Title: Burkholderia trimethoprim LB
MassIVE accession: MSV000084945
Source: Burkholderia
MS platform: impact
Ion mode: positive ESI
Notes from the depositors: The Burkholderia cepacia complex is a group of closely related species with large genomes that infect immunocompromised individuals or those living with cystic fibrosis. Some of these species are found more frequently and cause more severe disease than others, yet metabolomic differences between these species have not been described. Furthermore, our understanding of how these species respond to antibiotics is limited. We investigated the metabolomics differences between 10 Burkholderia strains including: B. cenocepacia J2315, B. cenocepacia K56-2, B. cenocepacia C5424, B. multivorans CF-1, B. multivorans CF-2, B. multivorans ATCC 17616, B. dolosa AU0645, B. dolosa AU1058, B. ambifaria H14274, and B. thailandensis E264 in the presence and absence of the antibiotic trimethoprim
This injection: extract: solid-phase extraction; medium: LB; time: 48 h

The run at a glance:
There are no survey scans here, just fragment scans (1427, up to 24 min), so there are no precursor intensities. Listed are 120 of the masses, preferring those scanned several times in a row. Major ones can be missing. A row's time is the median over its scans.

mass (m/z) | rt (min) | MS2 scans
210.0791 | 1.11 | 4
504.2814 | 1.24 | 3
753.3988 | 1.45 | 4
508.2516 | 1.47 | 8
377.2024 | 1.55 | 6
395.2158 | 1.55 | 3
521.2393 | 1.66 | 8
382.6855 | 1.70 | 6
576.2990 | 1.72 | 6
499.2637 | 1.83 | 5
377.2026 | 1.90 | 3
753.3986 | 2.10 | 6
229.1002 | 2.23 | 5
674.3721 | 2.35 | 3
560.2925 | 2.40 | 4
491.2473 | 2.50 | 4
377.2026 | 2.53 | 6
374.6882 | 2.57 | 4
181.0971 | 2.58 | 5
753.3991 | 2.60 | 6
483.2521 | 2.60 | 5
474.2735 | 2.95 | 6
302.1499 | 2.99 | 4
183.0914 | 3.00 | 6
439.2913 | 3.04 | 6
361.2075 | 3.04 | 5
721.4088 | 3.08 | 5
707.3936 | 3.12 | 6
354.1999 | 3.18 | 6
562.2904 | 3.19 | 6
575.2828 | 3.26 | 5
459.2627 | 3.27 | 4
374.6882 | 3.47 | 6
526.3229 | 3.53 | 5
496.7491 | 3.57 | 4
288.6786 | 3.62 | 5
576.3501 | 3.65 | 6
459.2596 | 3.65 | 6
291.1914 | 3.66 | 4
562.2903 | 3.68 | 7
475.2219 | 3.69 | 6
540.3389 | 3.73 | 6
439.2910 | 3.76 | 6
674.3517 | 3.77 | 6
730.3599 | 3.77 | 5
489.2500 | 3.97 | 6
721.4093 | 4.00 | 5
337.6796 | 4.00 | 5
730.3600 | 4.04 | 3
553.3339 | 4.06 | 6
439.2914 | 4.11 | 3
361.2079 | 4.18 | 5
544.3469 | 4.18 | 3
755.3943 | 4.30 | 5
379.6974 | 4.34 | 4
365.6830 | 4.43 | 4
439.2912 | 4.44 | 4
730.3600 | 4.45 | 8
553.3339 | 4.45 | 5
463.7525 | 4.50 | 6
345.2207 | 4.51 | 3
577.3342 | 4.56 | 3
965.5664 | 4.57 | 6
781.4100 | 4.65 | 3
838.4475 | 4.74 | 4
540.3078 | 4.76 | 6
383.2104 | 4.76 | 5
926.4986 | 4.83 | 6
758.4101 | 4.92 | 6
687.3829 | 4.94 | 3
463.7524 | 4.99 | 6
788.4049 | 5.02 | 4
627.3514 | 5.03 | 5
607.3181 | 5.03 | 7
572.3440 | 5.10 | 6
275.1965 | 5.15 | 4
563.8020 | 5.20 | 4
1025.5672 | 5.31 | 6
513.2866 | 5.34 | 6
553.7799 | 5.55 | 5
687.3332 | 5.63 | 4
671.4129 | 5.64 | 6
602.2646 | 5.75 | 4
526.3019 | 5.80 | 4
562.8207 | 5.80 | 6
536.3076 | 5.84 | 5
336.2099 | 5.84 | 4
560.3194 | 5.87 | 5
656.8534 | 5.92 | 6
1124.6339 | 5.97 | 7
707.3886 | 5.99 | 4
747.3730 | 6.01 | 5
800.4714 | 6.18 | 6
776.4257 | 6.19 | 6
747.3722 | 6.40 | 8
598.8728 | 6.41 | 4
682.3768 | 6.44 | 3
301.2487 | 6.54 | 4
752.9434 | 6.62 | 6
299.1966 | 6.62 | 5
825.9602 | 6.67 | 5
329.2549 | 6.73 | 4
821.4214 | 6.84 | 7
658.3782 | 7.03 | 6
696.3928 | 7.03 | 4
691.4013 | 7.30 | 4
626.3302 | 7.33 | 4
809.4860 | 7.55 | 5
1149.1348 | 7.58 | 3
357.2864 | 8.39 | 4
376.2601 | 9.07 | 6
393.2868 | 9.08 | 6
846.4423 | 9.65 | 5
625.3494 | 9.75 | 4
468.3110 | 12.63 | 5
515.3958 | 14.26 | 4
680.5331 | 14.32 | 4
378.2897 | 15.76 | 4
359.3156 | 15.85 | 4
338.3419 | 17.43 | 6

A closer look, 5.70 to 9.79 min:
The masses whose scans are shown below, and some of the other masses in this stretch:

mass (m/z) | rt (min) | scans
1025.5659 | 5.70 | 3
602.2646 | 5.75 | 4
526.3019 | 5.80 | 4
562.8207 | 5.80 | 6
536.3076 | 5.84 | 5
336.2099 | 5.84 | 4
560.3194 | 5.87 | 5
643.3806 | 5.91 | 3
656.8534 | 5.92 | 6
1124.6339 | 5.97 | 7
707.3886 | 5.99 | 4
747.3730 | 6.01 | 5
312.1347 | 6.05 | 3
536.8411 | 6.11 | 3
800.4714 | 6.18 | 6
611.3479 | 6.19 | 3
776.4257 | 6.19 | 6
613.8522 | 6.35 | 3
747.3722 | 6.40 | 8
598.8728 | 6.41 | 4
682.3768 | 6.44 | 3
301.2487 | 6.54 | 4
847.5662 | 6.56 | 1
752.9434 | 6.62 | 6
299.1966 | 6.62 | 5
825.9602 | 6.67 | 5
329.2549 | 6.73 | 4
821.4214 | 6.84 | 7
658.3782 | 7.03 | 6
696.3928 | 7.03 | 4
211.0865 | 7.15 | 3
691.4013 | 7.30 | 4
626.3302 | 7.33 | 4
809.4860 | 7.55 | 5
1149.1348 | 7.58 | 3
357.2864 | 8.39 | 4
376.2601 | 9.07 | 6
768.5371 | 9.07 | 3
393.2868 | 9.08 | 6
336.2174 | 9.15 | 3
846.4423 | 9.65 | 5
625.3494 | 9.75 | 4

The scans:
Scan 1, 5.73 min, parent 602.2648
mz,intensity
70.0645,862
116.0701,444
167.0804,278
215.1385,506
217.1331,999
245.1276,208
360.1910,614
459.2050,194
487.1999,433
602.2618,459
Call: C29H40N5O7S+; most likely C29H39N5O7S as [M+H]+. No structure assigned. (p = 0.97).
Peak formulas, by exact mass:
  70.0645 = C4H8N+
  116.0701 = C5H10NO2+
  215.1385 = C10H19N2O3+
  217.1331 = C13H17N2O+
  245.1276 = C14H17N2O2+
  459.2050 = C23H31N4O4S+ (loss of C6H9NO3)
  487.1999 = C24H31N4O5S+ (loss of C5H9NO2)
  602.2618 = C29H40N5O7S+ (precursor)
Candidates for C29H39N5O7S [M+H]+, with the chance of each:
  17% CSCCC(NC(=O)C1CCC(=O)N1)C(=O)N1CCCC1C(=O)NC(Cc1ccccc1)C(=O)N1CCCC1C(=O)O (in silico)
  83% none of these

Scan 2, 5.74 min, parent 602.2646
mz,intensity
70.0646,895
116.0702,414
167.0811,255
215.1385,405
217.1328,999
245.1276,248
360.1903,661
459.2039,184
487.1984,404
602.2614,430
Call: C29H40N5O7S+; most likely C29H39N5O7S as [M+H]+. No structure assigned. (p = 0.97).
Peak formulas, by exact mass:
  70.0646 = C4H8N+
  116.0702 = C5H10NO2+
  167.0811 = C8H11N2O2+
  215.1385 = C10H19N2O3+
  217.1328 = C13H17N2O+
  245.1276 = C14H17N2O2+
  602.2614 = C29H40N5O7S+ (precursor)
Candidates for C29H39N5O7S [M+H]+, with the chance of each:
  17% CSCCC(NC(=O)C1CCC(=O)N1)C(=O)N1CCCC1C(=O)NC(Cc1ccccc1)C(=O)N1CCCC1C(=O)O (in silico)
  83% none of these

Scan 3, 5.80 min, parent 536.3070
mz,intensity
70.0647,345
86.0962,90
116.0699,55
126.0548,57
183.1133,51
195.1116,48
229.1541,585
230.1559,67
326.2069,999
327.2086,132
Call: C26H42N5O7+; most likely C26H41N5O7 as [M+H]+. No structure assigned. (p = 0.99). Likely class: Polypeptides.
Peak formulas, by exact mass:
  70.0647 = C4H8N+
  86.0962 = C5H12N+
  116.0699 = C5H10NO2+
  126.0548 = C6H8NO2+
  183.1133 = C9H15N2O2+
  229.1541 = C11H21N2O3+
  326.2069 = C16H28N3O4+
Candidates for C26H41N5O7 [M+H]+, with the chance of each:
  8% CC(C)CC(NC(=O)C1CCCN1C(=O)C1CCCN1C(=O)C(NC(=O)C1CCC(=O)N1)C(C)C)C(=O)O (in silico)
  5% CCC(C)C(NC(=O)C1CCCN1C(=O)C1CCCN1C(=O)C(NC(=O)C1CCC(=O)N1)C(C)C)C(=O)O (in silico)
  87% none of these

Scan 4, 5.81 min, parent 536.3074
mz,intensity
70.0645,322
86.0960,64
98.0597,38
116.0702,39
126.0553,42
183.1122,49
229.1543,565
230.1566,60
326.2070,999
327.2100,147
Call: C26H42N5O7+; most likely C26H41N5O7 as [M+H]+. No structure assigned. (p = 0.99). Likely class: Polypeptides.
Peak formulas, by exact mass:
  70.0645 = C4H8N+
  86.0960 = C5H12N+
  126.0553 = C6H8NO2+
  183.1122 = C9H15N2O2+
  229.1543 = C11H21N2O3+
  326.2070 = C16H28N3O4+
Candidates for C26H41N5O7 [M+H]+, with the chance of each:
  8% CC(C)CC(NC(=O)C1CCCN1C(=O)C1CCCN1C(=O)C(NC(=O)C1CCC(=O)N1)C(C)C)C(=O)O (in silico)
  5% CCC(C)C(NC(=O)C1CCCN1C(=O)C1CCCN1C(=O)C(NC(=O)C1CCC(=O)N1)C(C)C)C(=O)O (in silico)
  87% none of these

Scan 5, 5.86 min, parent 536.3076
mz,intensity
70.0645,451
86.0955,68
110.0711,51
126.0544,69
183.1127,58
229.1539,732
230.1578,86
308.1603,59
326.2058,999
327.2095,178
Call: C26H42N5O7+; most likely C26H41N5O7 as [M+H]+. No structure assigned. (p = 0.99).
Peak formulas, by exact mass:
  70.0645 = C4H8N+
  86.0955 = C5H12N+
  110.0711 = C5H8N3+
  126.0544 = C6H8NO2+
  183.1127 = C9H15N2O2+
  229.1539 = C11H21N2O3+
  308.1603 = C15H22N3O4+
  326.2058 = C16H28N3O4+
Candidates for C26H41N5O7 [M+H]+, with the chance of each:
  8% CC(C)CC(NC(=O)C1CCCN1C(=O)C1CCCN1C(=O)C(NC(=O)C1CCC(=O)N1)C(C)C)C(=O)O (in silico)
  5% CCC(C)C(NC(=O)C1CCCN1C(=O)C1CCCN1C(=O)C(NC(=O)C1CCC(=O)N1)C(C)C)C(=O)O (in silico)
  87% none of these

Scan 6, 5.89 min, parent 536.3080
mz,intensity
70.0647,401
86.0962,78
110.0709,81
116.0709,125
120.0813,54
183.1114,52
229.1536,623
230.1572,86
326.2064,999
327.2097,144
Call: C26H42N5O7+; most likely C26H41N5O7 as [M+H]+. No structure assigned. (p = 0.98). Likely class: Polypeptides.
Peak formulas, by exact mass:
  70.0647 = C4H8N+
  86.0962 = C5H12N+
  110.0709 = C5H8N3+
  116.0709 = C5H10NO2+
  120.0813 = C8H10N+
  229.1536 = C11H21N2O3+
  326.2064 = C16H28N3O4+
Candidates for C26H41N5O7 [M+H]+, with the chance of each:
  8% CC(C)CC(NC(=O)C1CCCN1C(=O)C1CCCN1C(=O)C(NC(=O)C1CCC(=O)N1)C(C)C)C(=O)O (in silico)
  5% CCC(C)C(NC(=O)C1CCCN1C(=O)C1CCCN1C(=O)C(NC(=O)C1CCC(=O)N1)C(C)C)C(=O)O (in silico)
  87% none of these

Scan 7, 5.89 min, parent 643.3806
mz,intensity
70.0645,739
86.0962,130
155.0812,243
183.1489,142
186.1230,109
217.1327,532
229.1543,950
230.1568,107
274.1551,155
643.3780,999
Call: C33H51N6O7+; most likely C33H50N6O7 as [M+H]+. No structure assigned. (p = 0.97).
Peak formulas, by exact mass:
  70.0645 = C4H8N+
  86.0962 = C5H12N+
  155.0812 = C7H11N2O2+
  183.1489 = C10H19N2O+
  186.1230 = C8H16N3O2+
  217.1327 = C13H17N2O+
  229.1543 = C11H21N2O3+
  274.1551 = C15H20N3O2+
  643.3780 = C33H51N6O7+ (precursor)

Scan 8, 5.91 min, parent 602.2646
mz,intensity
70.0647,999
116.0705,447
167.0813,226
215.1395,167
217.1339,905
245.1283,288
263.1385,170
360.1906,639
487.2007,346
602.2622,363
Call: C29H40N5O7S+; most likely C29H39N5O7S as [M+H]+. No structure assigned. (p = 0.98).
Peak formulas, by exact mass:
  70.0647 = C4H8N+
  116.0705 = C5H10NO2+
  167.0813 = C8H11N2O2+
  215.1395 = C10H19N2O3+
  217.1339 = C13H17N2O+
  245.1283 = C14H17N2O2+
  263.1385 = C14H19N2O3+
  487.2007 = C24H31N4O5S+ (loss of C5H9NO2)
  602.2622 = C29H40N5O7S+ (precursor)
Candidates for C29H39N5O7S [M+H]+, with the chance of each:
  17% CSCCC(NC(=O)C1CCC(=O)N1)C(=O)N1CCCC1C(=O)NC(Cc1ccccc1)C(=O)N1CCCC1C(=O)O (in silico)
  83% none of these

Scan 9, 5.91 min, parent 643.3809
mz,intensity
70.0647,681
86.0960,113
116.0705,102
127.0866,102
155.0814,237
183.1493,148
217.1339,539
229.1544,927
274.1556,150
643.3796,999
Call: C33H51N6O7+; most likely C33H50N6O7 as [M+H]+. No structure assigned. (p = 0.97).
Peak formulas, by exact mass:
  70.0647 = C4H8N+
  86.0960 = C5H12N+
  116.0705 = C5H10NO2+
  127.0866 = C6H11N2O+
  155.0814 = C7H11N2O2+
  183.1493 = C10H19N2O+
  217.1339 = C13H17N2O+
  229.1544 = C11H21N2O3+
  274.1556 = C15H20N3O2+
  643.3796 = C33H51N6O7+ (precursor)

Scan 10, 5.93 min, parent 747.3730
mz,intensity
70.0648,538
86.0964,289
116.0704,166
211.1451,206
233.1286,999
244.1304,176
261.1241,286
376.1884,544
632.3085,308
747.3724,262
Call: C39H51N6O9+; most likely C39H50N6O9 as [M+H]+. No structure assigned. (p = 0.98). Likely class: Polypeptides.
Peak formulas, by exact mass:
  70.0648 = C4H8N+
  86.0964 = C5H12N+
  116.0704 = C5H10NO2+
  233.1286 = C13H17N2O2+
  261.1241 = C14H17N2O3+
  632.3085 = C34H42N5O7+ (loss of C5H9NO2)
  747.3724 = C39H51N6O9+ (precursor)
Candidates for C39H50N6O9 [M+H]+, with the chance of each:
  16% CC(C)CC(NC(=O)C(Cc1ccccc1)NC(=O)C1CCC(=O)N1)C(=O)N1CCCC1C(=O)NC(Cc1ccc(O)cc1)C(=O)N1CCCC1C(=O)O (in silico)
  84% none of these

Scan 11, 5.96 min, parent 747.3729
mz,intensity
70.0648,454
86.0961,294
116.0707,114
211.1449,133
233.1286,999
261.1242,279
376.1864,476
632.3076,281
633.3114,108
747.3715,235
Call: C39H51N6O9+; most likely C39H50N6O9 as [M+H]+. No structure assigned. (p = 0.98).
Peak formulas, by exact mass:
  70.0648 = C4H8N+
  86.0961 = C5H12N+
  116.0707 = C5H10NO2+
  211.1449 = C11H19N2O2+
  233.1286 = C13H17N2O2+
  261.1242 = C14H17N2O3+
  376.1864 = C19H26N3O5+
  632.3076 = C34H42N5O7+ (loss of C5H9NO2)
  747.3715 = C39H51N6O9+ (precursor)
Candidates for C39H50N6O9 [M+H]+, with the chance of each:
  16% CC(C)CC(NC(=O)C(Cc1ccccc1)NC(=O)C1CCC(=O)N1)C(=O)N1CCCC1C(=O)NC(Cc1ccc(O)cc1)C(=O)N1CCCC1C(=O)O (in silico)
  84% none of these

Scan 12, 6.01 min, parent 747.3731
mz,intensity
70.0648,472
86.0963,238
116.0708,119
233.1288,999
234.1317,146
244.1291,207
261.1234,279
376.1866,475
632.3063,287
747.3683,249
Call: C39H51N6O9+; most likely C39H50N6O9 as [M+H]+. No structure assigned. (p = 0.99). Likely class: Polypeptides.
Peak formulas, by exact mass:
  70.0648 = C4H8N+
  86.0963 = C5H12N+
  116.0708 = C5H10NO2+
  233.1288 = C13H17N2O2+
  244.1291 = C10H18N3O4+
  261.1234 = C14H17N2O3+
  376.1866 = C19H26N3O5+
  632.3063 = C34H42N5O7+ (loss of C5H9NO2)
  747.3683 = C39H51N6O9+ (precursor)
Candidates for C39H50N6O9 [M+H]+, with the chance of each:
  16% CC(C)CC(NC(=O)C(Cc1ccccc1)NC(=O)C1CCC(=O)N1)C(=O)N1CCCC1C(=O)NC(Cc1ccc(O)cc1)C(=O)N1CCCC1C(=O)O (in silico)
  84% none of these

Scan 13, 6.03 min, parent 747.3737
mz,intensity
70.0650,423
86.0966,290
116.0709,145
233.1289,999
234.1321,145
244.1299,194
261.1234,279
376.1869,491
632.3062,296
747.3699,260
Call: C39H51N6O9+; most likely C39H50N6O9 as [M+H]+. No structure assigned. (p = 0.99). Likely class: Polypeptides.
Peak formulas, by exact mass:
  70.0650 = C4H8N+
  86.0966 = C5H12N+
  116.0709 = C5H10NO2+
  233.1289 = C13H17N2O2+
  261.1234 = C14H17N2O3+
  376.1869 = C19H26N3O5+
  632.3062 = C34H42N5O7+ (loss of C5H9NO2)
  747.3699 = C39H51N6O9+ (precursor)
Candidates for C39H50N6O9 [M+H]+, with the chance of each:
  16% CC(C)CC(NC(=O)C(Cc1ccccc1)NC(=O)C1CCC(=O)N1)C(=O)N1CCCC1C(=O)NC(Cc1ccc(O)cc1)C(=O)N1CCCC1C(=O)O (in silico)
  84% none of these

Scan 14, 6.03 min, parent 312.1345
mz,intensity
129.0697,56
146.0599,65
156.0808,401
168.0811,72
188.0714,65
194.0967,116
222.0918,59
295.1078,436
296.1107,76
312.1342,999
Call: Ion formula C17H18N3O3+; adduct and structure open. (p = 0.99).
Peak formulas, by exact mass:
  129.0697 = C10H9+ (loss of C7H9N3O3)
  146.0599 = C9H8NO+ (loss of C8H10N2O2)
  156.0808 = C11H10N+ (loss of C6H8N2O3)
  168.0811 = C12H10N+ (loss of C5H8N2O3)
  194.0967 = C14H12N+ (loss of C3H6N2O3)
  222.0918 = C15H12NO+ (loss of C2H6N2O2)
  295.1078 = C17H15N2O3+ (loss of NH3)
  312.1342 = C17H18N3O3+ (precursor)

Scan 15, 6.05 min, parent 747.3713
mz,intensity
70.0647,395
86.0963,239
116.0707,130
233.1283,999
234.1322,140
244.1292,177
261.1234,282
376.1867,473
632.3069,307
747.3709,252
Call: C39H51N6O9+; most likely C39H50N6O9 as [M+H]+. No structure assigned. (p = 0.99).
Peak formulas, by exact mass:
  70.0647 = C4H8N+
  86.0963 = C5H12N+
  116.0707 = C5H10NO2+
  233.1283 = C13H17N2O2+
  244.1292 = C10H18N3O4+
  261.1234 = C14H17N2O3+
  376.1867 = C19H26N3O5+
  632.3069 = C34H42N5O7+ (loss of C5H9NO2)
  747.3709 = C39H51N6O9+ (precursor)
Candidates for C39H50N6O9 [M+H]+, with the chance of each:
  16% CC(C)CC(NC(=O)C(Cc1ccccc1)NC(=O)C1CCC(=O)N1)C(=O)N1CCCC1C(=O)NC(Cc1ccc(O)cc1)C(=O)N1CCCC1C(=O)O (in silico)
  84% none of these

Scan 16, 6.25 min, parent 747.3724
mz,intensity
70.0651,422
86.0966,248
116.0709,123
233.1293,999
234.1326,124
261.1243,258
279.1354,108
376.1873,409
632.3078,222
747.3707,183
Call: C39H51N6O9+; most likely C39H50N6O9 as [M+H]+. No structure assigned. (p = 0.99). Likely class: Polypeptides.
Peak formulas, by exact mass:
  70.0651 = C4H8N+
  86.0966 = C5H12N+
  116.0709 = C5H10NO2+
  233.1293 = C13H17N2O2+
  261.1243 = C14H17N2O3+
  279.1354 = C15H15N6+
  376.1873 = C19H26N3O5+
  632.3078 = C34H42N5O7+ (loss of C5H9NO2)
  747.3707 = C39H51N6O9+ (precursor)
Candidates for C39H50N6O9 [M+H]+, with the chance of each:
  16% CC(C)CC(NC(=O)C(Cc1ccccc1)NC(=O)C1CCC(=O)N1)C(=O)N1CCCC1C(=O)NC(Cc1ccc(O)cc1)C(=O)N1CCCC1C(=O)O (in silico)
  84% none of these

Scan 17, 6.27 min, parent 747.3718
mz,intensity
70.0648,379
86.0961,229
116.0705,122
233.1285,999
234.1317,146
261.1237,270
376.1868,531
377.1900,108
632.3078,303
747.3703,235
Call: C39H51N6O9+; most likely C39H50N6O9 as [M+H]+. No structure assigned. (p = 0.99). Likely class: Polypeptides.
Peak formulas, by exact mass:
  70.0648 = C4H8N+
  86.0961 = C5H12N+
  116.0705 = C5H10NO2+
  233.1285 = C13H17N2O2+
  261.1237 = C14H17N2O3+
  376.1868 = C19H26N3O5+
  632.3078 = C34H42N5O7+ (loss of C5H9NO2)
  747.3703 = C39H51N6O9+ (precursor)
Candidates for C39H50N6O9 [M+H]+, with the chance of each:
  16% CC(C)CC(NC(=O)C(Cc1ccccc1)NC(=O)C1CCC(=O)N1)C(=O)N1CCCC1C(=O)NC(Cc1ccc(O)cc1)C(=O)N1CCCC1C(=O)O (in silico)
  84% none of these

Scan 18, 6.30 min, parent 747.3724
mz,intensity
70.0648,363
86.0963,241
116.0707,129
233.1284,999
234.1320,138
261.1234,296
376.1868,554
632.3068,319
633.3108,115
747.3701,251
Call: C39H51N6O9+; most likely C39H50N6O9 as [M+H]+. No structure assigned. (p = 0.99). Likely class: Polypeptides.
Peak formulas, by exact mass:
  70.0648 = C4H8N+
  86.0963 = C5H12N+
  116.0707 = C5H10NO2+
  233.1284 = C13H17N2O2+
  261.1234 = C14H17N2O3+
  376.1868 = C19H26N3O5+
  632.3068 = C34H42N5O7+ (loss of C5H9NO2)
  747.3701 = C39H51N6O9+ (precursor)
Candidates for C39H50N6O9 [M+H]+, with the chance of each:
  16% CC(C)CC(NC(=O)C(Cc1ccccc1)NC(=O)C1CCC(=O)N1)C(=O)N1CCCC1C(=O)NC(Cc1ccc(O)cc1)C(=O)N1CCCC1C(=O)O (in silico)
  84% none of these

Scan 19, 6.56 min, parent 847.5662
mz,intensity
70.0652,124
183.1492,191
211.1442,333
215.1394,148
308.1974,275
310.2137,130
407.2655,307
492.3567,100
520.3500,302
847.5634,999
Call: Fragments with one fitting formula: 70.0652 C4H8N+.

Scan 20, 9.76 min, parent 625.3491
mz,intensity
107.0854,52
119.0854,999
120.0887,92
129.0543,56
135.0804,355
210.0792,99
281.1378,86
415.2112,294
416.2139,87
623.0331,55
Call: Fragments with one fitting formula: 135.0804 C9H11O+, 119.0854 C9H11+, 107.0854 C8H11+. Tentative formulas, best first: C35H49N2O8+, score 0.16.

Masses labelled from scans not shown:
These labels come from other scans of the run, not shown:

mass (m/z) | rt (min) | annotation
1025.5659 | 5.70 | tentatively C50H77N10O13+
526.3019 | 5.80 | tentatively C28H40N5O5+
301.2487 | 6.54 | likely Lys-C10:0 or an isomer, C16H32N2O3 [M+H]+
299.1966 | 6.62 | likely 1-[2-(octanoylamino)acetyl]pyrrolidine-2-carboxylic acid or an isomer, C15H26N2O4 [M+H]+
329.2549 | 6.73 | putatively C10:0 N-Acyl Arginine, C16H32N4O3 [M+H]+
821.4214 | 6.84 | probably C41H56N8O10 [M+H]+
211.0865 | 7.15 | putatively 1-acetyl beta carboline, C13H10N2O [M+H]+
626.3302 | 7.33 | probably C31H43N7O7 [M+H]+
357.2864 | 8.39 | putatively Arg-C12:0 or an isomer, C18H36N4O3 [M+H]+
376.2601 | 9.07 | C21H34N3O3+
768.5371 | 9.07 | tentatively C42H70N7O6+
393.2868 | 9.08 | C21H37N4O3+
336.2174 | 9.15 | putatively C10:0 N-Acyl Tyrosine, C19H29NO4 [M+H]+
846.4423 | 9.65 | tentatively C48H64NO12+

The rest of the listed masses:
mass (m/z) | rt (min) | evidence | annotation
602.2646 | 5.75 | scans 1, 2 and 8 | probably C29H39N5O7S [M+H]+
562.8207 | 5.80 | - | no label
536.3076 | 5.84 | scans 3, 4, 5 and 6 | probably C26H41N5O7 [M+H]+
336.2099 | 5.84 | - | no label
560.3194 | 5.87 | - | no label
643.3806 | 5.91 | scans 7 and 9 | probably C33H50N6O7 [M+H]+
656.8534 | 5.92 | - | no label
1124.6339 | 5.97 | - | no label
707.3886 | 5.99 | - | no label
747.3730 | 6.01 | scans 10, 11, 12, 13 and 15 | probably C39H50N6O9 [M+H]+
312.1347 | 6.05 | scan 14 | C17H18N3O3+
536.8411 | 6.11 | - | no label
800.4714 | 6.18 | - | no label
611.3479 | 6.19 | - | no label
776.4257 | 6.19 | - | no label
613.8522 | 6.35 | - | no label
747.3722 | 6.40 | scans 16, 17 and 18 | probably C39H50N6O9 [M+H]+
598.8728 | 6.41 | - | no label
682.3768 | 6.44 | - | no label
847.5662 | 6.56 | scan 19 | no label
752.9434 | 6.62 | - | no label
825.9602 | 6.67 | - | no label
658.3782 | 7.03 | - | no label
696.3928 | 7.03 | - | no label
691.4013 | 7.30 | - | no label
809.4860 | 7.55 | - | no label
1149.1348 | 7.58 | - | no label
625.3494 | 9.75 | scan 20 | no label